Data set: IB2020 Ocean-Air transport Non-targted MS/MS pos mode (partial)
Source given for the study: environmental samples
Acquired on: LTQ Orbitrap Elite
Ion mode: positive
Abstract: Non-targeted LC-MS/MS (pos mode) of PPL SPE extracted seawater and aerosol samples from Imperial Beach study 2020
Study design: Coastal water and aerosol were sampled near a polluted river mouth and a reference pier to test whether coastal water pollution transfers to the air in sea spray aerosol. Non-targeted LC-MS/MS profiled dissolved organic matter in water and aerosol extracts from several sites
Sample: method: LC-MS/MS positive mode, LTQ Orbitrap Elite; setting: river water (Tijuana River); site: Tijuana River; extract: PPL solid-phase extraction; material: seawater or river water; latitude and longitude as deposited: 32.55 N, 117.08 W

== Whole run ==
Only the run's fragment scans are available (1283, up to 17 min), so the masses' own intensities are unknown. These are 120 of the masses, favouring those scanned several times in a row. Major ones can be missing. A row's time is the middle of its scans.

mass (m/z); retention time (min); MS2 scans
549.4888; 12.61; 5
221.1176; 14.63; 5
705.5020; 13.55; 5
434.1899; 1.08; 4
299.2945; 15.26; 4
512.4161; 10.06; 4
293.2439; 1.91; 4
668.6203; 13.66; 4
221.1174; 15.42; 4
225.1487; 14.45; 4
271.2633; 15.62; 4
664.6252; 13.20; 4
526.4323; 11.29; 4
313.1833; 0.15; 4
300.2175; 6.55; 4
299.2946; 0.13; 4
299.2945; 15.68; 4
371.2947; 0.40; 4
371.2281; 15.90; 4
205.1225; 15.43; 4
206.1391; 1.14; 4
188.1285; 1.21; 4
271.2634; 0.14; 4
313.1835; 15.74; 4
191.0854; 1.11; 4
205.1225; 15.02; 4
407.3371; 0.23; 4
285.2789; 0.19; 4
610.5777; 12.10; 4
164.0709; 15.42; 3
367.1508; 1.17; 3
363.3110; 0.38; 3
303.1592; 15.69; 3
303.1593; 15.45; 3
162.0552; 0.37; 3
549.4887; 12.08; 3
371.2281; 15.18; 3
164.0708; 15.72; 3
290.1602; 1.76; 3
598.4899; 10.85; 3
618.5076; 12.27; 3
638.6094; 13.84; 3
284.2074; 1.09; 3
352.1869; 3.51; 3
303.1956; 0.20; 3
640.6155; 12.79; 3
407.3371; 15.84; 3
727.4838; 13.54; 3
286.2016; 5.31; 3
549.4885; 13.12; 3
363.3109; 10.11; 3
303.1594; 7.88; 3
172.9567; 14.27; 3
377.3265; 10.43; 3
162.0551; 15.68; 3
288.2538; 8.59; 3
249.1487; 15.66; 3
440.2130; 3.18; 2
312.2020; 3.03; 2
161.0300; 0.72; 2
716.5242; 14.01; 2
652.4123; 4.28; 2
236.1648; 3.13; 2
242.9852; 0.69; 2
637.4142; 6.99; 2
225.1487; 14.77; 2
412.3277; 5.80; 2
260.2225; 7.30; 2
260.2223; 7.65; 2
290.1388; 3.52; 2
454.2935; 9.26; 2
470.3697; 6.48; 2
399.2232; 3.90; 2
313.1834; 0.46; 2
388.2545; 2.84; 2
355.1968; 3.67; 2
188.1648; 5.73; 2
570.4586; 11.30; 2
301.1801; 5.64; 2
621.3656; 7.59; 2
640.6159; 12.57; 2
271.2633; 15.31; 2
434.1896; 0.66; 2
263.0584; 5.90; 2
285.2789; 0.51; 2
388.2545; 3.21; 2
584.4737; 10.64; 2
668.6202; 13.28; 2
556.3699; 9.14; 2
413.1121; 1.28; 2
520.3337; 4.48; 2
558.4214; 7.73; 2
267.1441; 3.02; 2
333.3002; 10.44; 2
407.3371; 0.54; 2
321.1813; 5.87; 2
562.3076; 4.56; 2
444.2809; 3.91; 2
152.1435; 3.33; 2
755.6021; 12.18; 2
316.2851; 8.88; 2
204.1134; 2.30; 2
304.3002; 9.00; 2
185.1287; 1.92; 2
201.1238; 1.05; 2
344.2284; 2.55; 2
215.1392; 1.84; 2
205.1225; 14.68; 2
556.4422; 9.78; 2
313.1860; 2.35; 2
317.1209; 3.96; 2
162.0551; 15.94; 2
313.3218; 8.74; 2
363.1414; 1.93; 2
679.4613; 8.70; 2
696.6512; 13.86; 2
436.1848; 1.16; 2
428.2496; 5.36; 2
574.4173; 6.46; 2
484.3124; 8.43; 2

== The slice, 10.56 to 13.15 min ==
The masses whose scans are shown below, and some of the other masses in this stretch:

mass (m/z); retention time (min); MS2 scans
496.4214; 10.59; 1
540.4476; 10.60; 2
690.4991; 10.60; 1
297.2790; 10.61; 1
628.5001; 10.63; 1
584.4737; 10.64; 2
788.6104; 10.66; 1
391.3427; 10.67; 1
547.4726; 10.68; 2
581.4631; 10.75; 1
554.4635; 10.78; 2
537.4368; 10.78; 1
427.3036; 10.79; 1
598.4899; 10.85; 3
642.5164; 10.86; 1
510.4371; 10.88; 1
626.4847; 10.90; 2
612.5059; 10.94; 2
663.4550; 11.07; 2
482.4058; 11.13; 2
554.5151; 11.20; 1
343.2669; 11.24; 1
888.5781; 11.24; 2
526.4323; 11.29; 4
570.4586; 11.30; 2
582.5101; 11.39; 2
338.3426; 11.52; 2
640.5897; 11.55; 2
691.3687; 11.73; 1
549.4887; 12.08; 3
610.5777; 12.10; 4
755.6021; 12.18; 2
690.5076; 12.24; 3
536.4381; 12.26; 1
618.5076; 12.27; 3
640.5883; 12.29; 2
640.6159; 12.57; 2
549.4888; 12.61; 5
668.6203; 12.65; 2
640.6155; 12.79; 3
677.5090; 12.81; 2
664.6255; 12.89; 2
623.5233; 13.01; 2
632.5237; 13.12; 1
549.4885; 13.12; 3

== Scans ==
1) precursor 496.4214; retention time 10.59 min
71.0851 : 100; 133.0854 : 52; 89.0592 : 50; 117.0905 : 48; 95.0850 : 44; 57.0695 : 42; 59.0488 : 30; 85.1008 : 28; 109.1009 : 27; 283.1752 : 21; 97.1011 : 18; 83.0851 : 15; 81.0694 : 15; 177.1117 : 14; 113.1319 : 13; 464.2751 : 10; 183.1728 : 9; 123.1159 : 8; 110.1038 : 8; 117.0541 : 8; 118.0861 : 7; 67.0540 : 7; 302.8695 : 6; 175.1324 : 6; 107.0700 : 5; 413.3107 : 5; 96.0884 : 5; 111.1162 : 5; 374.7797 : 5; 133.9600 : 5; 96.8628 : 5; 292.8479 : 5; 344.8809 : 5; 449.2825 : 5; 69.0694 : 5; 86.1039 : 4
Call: Likely formula C26H54O7 ([M+NH4]+, ion C26H58NO7+). This scan alone may not settle the call. (p = 0.85).
Peak assignments: 57.0695 = C4H9+; 59.0488 = C3H7O+; 67.0540 = C5H7+; 69.0694 = C5H9+; 71.0851 = C5H11+; 81.0694 = C6H9+; 83.0851 = C6H11+; 85.1008 = C6H13+; 95.0850 = C7H11+; 97.1011 = C7H13+; 107.0700 = C4H11O3+; 109.1009 = C8H13+; 111.1162 = C8H15+; 113.1319 = C8H17+; 117.0541 = C5H9O3+; 117.0905 = C6H13O2+; 123.1159 = C9H15+; 175.1324 = C9H19O3+; 183.1728 = C12H23O+
Chance of each structure for C26H54O7 [M+NH4]+: 3,6,9,12,15,18-Hexaoxadotriacontan-1-ol, CCCCCCCCCCCCCCOCCOCCOCCOCCOCCOCCO: 0.28; CCCCCCCCCCCCC(C)OCCOCCOCCOCCOCCOCCO (in silico): 0.05; other: 0.67

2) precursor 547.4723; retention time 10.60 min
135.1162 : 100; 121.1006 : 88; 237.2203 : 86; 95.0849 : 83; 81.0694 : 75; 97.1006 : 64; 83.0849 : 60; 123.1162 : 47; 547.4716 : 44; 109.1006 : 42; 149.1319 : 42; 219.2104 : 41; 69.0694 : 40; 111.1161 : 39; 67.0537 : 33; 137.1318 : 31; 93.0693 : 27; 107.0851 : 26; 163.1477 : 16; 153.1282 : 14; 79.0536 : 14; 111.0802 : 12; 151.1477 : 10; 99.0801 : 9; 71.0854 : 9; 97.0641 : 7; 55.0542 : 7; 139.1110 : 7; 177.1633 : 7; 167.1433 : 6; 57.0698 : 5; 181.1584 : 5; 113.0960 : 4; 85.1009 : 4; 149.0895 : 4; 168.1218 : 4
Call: Ion formula C35H63O4+; adduct and structure open. (p = 0.99).
Peak assignments: 55.0542 = C4H7+; 57.0698 = C4H9+; 67.0537 = C5H7+; 69.0694 = C5H9+; 71.0854 = C5H11+; 79.0536 = C6H7+; 81.0694 = C6H9+; 83.0849 = C6H11+; 93.0693 = C7H9+; 95.0849 = C7H11+; 97.0641 = C6H9O+; 97.1006 = C7H13+; 99.0801 = C6H11O+; 107.0851 = C8H11+; 109.1006 = C8H13+; 111.0802 = C7H11O+; 111.1161 = C8H15+; 121.1006 = C9H13+; 123.1162 = C9H15+; 135.1162 = C10H15+; 137.1318 = C10H17+; 139.1110 = C9H15O+; 149.1319 = C11H17+; 151.1477 = C11H19+; 163.1477 = C12H19+; 167.1433 = C11H19O+; 177.1633 = C13H21+; 181.1584 = C12H21O+; 219.2104 = C16H27+; 237.2203 = C16H29O+; 547.4716 = precursor

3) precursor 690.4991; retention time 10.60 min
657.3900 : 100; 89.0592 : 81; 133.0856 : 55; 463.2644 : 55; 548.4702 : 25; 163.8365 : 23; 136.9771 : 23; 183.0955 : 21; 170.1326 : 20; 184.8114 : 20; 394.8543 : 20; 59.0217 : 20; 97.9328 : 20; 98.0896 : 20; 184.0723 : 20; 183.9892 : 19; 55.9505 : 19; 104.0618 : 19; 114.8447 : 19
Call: Low-mass fragments fit 133.0856 C6H13O3+, 89.0592 C4H9O2+. Possible markers: 133.0856 (polyethylene glycol unit), 89.0592 (polyethylene glycol unit).

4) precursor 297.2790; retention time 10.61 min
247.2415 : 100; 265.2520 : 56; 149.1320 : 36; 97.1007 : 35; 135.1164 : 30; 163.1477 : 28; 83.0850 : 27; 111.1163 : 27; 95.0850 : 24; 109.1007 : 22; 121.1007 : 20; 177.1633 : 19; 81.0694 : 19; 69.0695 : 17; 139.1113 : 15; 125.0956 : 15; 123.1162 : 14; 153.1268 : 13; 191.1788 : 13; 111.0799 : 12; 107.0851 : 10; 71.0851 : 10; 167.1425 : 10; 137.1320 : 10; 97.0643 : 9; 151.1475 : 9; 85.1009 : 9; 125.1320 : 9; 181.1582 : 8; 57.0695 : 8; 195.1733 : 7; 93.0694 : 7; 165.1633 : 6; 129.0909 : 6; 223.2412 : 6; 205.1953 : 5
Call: Likely formula C19H36O2 ([M+H]+, ion C19H37O2+). (p = 0.84).
Peak assignments: 57.0695 = C4H9+; 69.0695 = C5H9+; 71.0851 = C5H11+; 81.0694 = C6H9+; 83.0850 = C6H11+; 85.1009 = C6H13+; 93.0694 = C7H9+; 95.0850 = C7H11+; 97.0643 = C6H9O+; 97.1007 = C7H13+; 107.0851 = C8H11+; 109.1007 = C8H13+; 111.0799 = C7H11O+; 111.1163 = C8H15+; 121.1007 = C9H13+; 123.1162 = C9H15+; 125.0956 = C8H13O+; 125.1320 = C9H17+; 129.0909 = C7H13O2+; 135.1164 = C10H15+; 137.1320 = C10H17+; 139.1113 = C9H15O+; 149.1320 = C11H17+; 151.1475 = C11H19+; 153.1268 = C10H17O+; 163.1477 = C12H19+; 165.1633 = C12H21+; 167.1425 = C11H19O+; 181.1582 = C12H21O+; 195.1733 = C13H23O+; 223.2412 = C16H31+; 247.2415 = C18H31+; 265.2520 = C18H33O+

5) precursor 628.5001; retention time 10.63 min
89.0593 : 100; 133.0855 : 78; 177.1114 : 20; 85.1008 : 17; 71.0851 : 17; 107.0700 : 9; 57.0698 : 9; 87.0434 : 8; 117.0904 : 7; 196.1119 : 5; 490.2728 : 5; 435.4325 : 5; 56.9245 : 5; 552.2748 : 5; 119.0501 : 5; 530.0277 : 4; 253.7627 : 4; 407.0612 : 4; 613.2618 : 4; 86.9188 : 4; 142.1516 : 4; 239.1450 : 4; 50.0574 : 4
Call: Likely formula C32H66O10 ([M+NH4]+, ion C32H70NO10+). (p = 0.94).
Peak assignments: 57.0698 = C4H9+; 71.0851 = C5H11+; 85.1008 = C6H13+; 87.0434 = C4H7O2+; 89.0593 = C4H9O2+; 107.0700 = C4H11O3+; 117.0904 = C6H13O2+; 133.0855 = C6H13O3+; 177.1114 = C8H17O4+; 196.1119 = C14H14N+

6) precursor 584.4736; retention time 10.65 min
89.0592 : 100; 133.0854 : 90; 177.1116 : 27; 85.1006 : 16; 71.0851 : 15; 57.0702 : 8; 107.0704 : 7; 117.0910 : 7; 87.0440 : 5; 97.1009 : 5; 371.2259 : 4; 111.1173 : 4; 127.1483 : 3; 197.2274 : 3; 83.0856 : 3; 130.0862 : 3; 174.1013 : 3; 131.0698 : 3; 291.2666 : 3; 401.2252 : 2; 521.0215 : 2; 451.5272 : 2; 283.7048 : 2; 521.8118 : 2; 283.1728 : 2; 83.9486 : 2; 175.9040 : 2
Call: [M+NH4]+ of C30H62O9; a weak lead is CCCCCCCCCCCCCCOCCOCCOCCOCCOCCOCCOCCOCCO or something close to it. (p = 0.52). Class: Organooxygen compounds.
Peak assignments: 57.0702 = C4H9+; 71.0851 = C5H11+; 85.1006 = C6H13+; 87.0440 = C4H7O2+; 89.0592 = C4H9O2+; 97.1009 = C7H13+; 107.0704 = C4H11O3+; 117.0910 = C6H13O2+; 133.0854 = C6H13O3+; 177.1116 = C8H17O4+; 371.2259 = C16H35O9+
Chance of each structure for C30H62O9 [M+NH4]+: CCCCCCCCCCCCCCOCCOCCOCCOCCOCCOCCOCCOCCO: 0.46; other: 0.54

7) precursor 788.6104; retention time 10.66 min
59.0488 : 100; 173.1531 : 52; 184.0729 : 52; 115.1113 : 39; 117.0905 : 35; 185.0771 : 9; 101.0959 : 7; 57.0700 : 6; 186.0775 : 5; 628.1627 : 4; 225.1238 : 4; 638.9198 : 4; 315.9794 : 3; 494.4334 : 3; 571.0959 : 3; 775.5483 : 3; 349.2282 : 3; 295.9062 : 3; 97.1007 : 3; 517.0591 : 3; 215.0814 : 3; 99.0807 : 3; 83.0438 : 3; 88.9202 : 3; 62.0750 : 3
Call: Low-mass fragments fit 173.1531 C10H21O2+, 117.0905 C6H13O2+, 115.1113 C7H15O+, 101.0959 C6H13O+, 59.0488 C3H7O+, 57.0700 C4H9+.

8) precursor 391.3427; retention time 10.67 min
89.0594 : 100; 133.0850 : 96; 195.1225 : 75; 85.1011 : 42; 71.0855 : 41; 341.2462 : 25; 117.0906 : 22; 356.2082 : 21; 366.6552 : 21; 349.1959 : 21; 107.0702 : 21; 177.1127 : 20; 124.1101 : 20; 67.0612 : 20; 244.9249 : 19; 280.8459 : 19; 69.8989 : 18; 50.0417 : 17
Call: Likely formula C22H46O5 ([M+H]+, ion C22H47O5+). (p = 0.81).
Peak assignments: 71.0855 = C5H11+; 85.1011 = C6H13+; 107.0702 = C4H11O3+; 117.0906 = C6H13O2+; 195.1225 = C8H19O5+
Chance of each structure for C22H46O5 [M+H]+: 2-[2-[2-(2-tetradecoxyethoxy)ethoxy]ethoxy]ethanol, CCCCCCCCCCCCCCOCCOCCOCCOCCO: 0.48; other: 0.52

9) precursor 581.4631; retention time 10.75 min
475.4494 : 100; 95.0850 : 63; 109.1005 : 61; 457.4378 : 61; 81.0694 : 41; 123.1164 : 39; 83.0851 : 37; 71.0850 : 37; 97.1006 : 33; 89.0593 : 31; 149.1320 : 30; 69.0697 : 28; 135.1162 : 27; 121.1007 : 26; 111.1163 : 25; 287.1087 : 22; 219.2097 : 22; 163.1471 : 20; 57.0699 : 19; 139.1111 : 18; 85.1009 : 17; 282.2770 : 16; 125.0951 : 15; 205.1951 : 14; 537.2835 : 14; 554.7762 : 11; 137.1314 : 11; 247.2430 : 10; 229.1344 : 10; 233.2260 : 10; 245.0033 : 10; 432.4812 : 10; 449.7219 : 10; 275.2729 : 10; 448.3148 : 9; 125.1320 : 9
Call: Ion formula C31H65O9+; adduct and structure open. Another ion of the same compound would help confirm this. (p = 0.96).
Peak assignments: 57.0699 = C4H9+; 69.0697 = C5H9+; 71.0850 = C5H11+; 81.0694 = C6H9+; 83.0851 = C6H11+; 85.1009 = C6H13+; 95.0850 = C7H11+; 97.1006 = C7H13+; 109.1005 = C8H13+; 111.1163 = C8H15+; 121.1007 = C9H13+; 123.1164 = C9H15+; 125.0951 = C8H13O+; 125.1320 = C9H17+; 135.1162 = C10H15+; 137.1314 = C10H17+; 139.1111 = C9H15O+; 149.1320 = C11H17+; 163.1471 = C12H19+; 205.1951 = C15H25+; 219.2097 = C16H27+; 233.2260 = C17H29+; 275.2729 = C20H35+

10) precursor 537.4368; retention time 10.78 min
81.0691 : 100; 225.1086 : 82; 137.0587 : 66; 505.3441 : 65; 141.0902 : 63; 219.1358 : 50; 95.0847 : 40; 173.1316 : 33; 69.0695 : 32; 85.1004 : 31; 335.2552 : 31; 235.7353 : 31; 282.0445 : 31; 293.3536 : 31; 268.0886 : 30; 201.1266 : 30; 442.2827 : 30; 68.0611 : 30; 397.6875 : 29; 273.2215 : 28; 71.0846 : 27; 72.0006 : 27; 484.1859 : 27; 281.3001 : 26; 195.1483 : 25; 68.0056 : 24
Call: Tentative composition C29H61O8+. This scan alone may not settle the call.

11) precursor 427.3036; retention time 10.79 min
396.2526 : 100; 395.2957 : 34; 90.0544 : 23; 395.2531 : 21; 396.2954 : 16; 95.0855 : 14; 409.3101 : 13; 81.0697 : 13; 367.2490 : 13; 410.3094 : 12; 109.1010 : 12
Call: Tentative composition C22H44NaO6+. Another ion of the same compound would help confirm this.

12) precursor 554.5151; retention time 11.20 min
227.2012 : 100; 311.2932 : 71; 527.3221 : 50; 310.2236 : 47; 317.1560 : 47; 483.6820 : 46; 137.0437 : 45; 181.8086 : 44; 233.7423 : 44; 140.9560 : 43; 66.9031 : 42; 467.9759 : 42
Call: Tentative composition C34H68NO4+.

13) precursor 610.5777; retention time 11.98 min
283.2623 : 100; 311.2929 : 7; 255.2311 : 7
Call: Tentative composition C38H76NO4+. (p = 0.82).
Peak assignments: 255.2311 = C16H31O2+; 283.2623 = C18H35O2+; 311.2929 = C20H39O2+

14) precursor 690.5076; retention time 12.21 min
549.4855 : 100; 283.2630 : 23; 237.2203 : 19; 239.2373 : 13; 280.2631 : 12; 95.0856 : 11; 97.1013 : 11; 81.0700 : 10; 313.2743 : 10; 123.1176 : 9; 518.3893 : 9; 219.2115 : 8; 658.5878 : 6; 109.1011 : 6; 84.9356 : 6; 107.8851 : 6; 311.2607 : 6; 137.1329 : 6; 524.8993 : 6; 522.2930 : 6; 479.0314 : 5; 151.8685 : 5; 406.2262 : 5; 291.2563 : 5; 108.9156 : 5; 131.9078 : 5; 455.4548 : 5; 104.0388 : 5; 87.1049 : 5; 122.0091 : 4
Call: Lipid: PE 32:1 (C37H72NO8P, [M+H]+).
Peak assignments: 81.0700 = C6H9+; 95.0856 = C7H11+; 97.1013 = C7H13+; 109.1011 = C8H13+; 237.2203 = C16H29O+; 280.2631 = C18H34NO+; 283.2630 = C18H35O2+; 549.4855 = C35H65O4+

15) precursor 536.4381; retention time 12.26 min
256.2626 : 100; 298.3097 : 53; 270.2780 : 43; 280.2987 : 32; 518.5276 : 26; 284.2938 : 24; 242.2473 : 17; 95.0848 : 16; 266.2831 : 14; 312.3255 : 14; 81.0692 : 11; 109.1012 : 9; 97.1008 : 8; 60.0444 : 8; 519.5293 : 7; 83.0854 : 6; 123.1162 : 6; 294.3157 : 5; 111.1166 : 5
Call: Low-mass fragments fit 123.1162 C9H15+, 109.1012 C8H13+, 97.1008 C7H13+, 95.0848 C7H11+, 83.0854 C6H11+, 81.0692 C6H9+, 60.0444 C2H6NO+.

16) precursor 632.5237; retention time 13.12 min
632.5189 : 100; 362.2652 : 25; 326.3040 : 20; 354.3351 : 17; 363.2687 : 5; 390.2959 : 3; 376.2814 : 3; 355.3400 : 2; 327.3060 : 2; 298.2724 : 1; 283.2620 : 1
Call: Likely formula C37H71NO5 ([M+Na]+, ion C37H71NNaO5+). This scan alone may not settle the call. (p = 0.82).
Peak assignments: 326.3040 = C20H40NO2+; 354.3351 = C22H44NO2+; 362.2652 = C20H37NNaO3+; 376.2814 = C21H39NNaO3+; 390.2959 = C22H41NNaO3+; 632.5189 = precursor
Chance of each structure for C37H71NO5 [M+Na]+: 2-(9-heptadecanoyloxyoctadecanoylamino)acetic acid, CCCCCCCCCCCCCCCCC(=O)OC(CCCCCCCCC)CCCCCCCC(=O)NCC(=O)O: 0.38; CC(C)CCCCCCCCCCCCCC(=O)OC(CCCCCCCCCCCCC(C)C)CC(=O)NCC(=O)O (in silico): 0.03; other: 0.59

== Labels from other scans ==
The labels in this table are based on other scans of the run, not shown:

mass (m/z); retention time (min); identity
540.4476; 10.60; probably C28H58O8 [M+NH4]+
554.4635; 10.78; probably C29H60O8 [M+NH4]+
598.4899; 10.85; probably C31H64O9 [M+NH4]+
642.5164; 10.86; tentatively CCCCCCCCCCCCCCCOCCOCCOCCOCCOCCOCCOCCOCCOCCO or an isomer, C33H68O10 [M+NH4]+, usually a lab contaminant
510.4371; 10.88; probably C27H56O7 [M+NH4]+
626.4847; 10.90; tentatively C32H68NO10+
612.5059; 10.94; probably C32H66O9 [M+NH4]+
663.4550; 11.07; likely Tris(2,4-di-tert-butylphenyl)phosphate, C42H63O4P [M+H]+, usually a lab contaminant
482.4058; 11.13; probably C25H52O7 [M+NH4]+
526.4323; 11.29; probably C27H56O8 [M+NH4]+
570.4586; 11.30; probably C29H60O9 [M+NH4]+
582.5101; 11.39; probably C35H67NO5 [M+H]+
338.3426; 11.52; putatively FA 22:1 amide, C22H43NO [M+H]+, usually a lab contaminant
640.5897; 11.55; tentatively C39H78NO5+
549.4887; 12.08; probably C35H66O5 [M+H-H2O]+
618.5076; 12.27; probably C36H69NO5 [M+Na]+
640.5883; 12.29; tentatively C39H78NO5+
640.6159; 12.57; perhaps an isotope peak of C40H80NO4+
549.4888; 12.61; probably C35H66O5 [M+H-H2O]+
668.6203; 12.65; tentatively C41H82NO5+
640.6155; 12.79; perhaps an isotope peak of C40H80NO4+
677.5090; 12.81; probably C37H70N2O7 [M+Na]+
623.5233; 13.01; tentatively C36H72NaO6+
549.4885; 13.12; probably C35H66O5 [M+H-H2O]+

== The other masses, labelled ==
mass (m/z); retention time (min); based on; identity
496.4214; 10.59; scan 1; probably C26H54O7 [M+NH4]+
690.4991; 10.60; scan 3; unknown
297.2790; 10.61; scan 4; probably C19H36O2 [M+H]+
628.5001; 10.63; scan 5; probably C32H66O10 [M+NH4]+
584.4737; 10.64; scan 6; tentatively CCCCCCCCCCCCCCOCCOCCOCCOCCOCCOCCOCCOCCO or an isomer, C30H62O9 [M+NH4]+, usually a lab contaminant
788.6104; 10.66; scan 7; unknown
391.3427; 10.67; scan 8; probably C22H46O5 [M+H]+
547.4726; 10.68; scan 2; C35H63O4+
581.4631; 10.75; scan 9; probably C31H65O9+
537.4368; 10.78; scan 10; tentatively C29H61O8+
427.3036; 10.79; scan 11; tentatively C22H44NaO6+
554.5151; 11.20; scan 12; tentatively C34H68NO4+
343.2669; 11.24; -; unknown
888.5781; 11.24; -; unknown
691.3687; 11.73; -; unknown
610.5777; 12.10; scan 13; tentatively C38H76NO4+
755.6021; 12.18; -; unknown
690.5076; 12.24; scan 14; PE 32:1, C37H72NO8P [M+H]+
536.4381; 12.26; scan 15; unknown
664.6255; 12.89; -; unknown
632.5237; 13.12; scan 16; probably C37H71NO5 [M+Na]+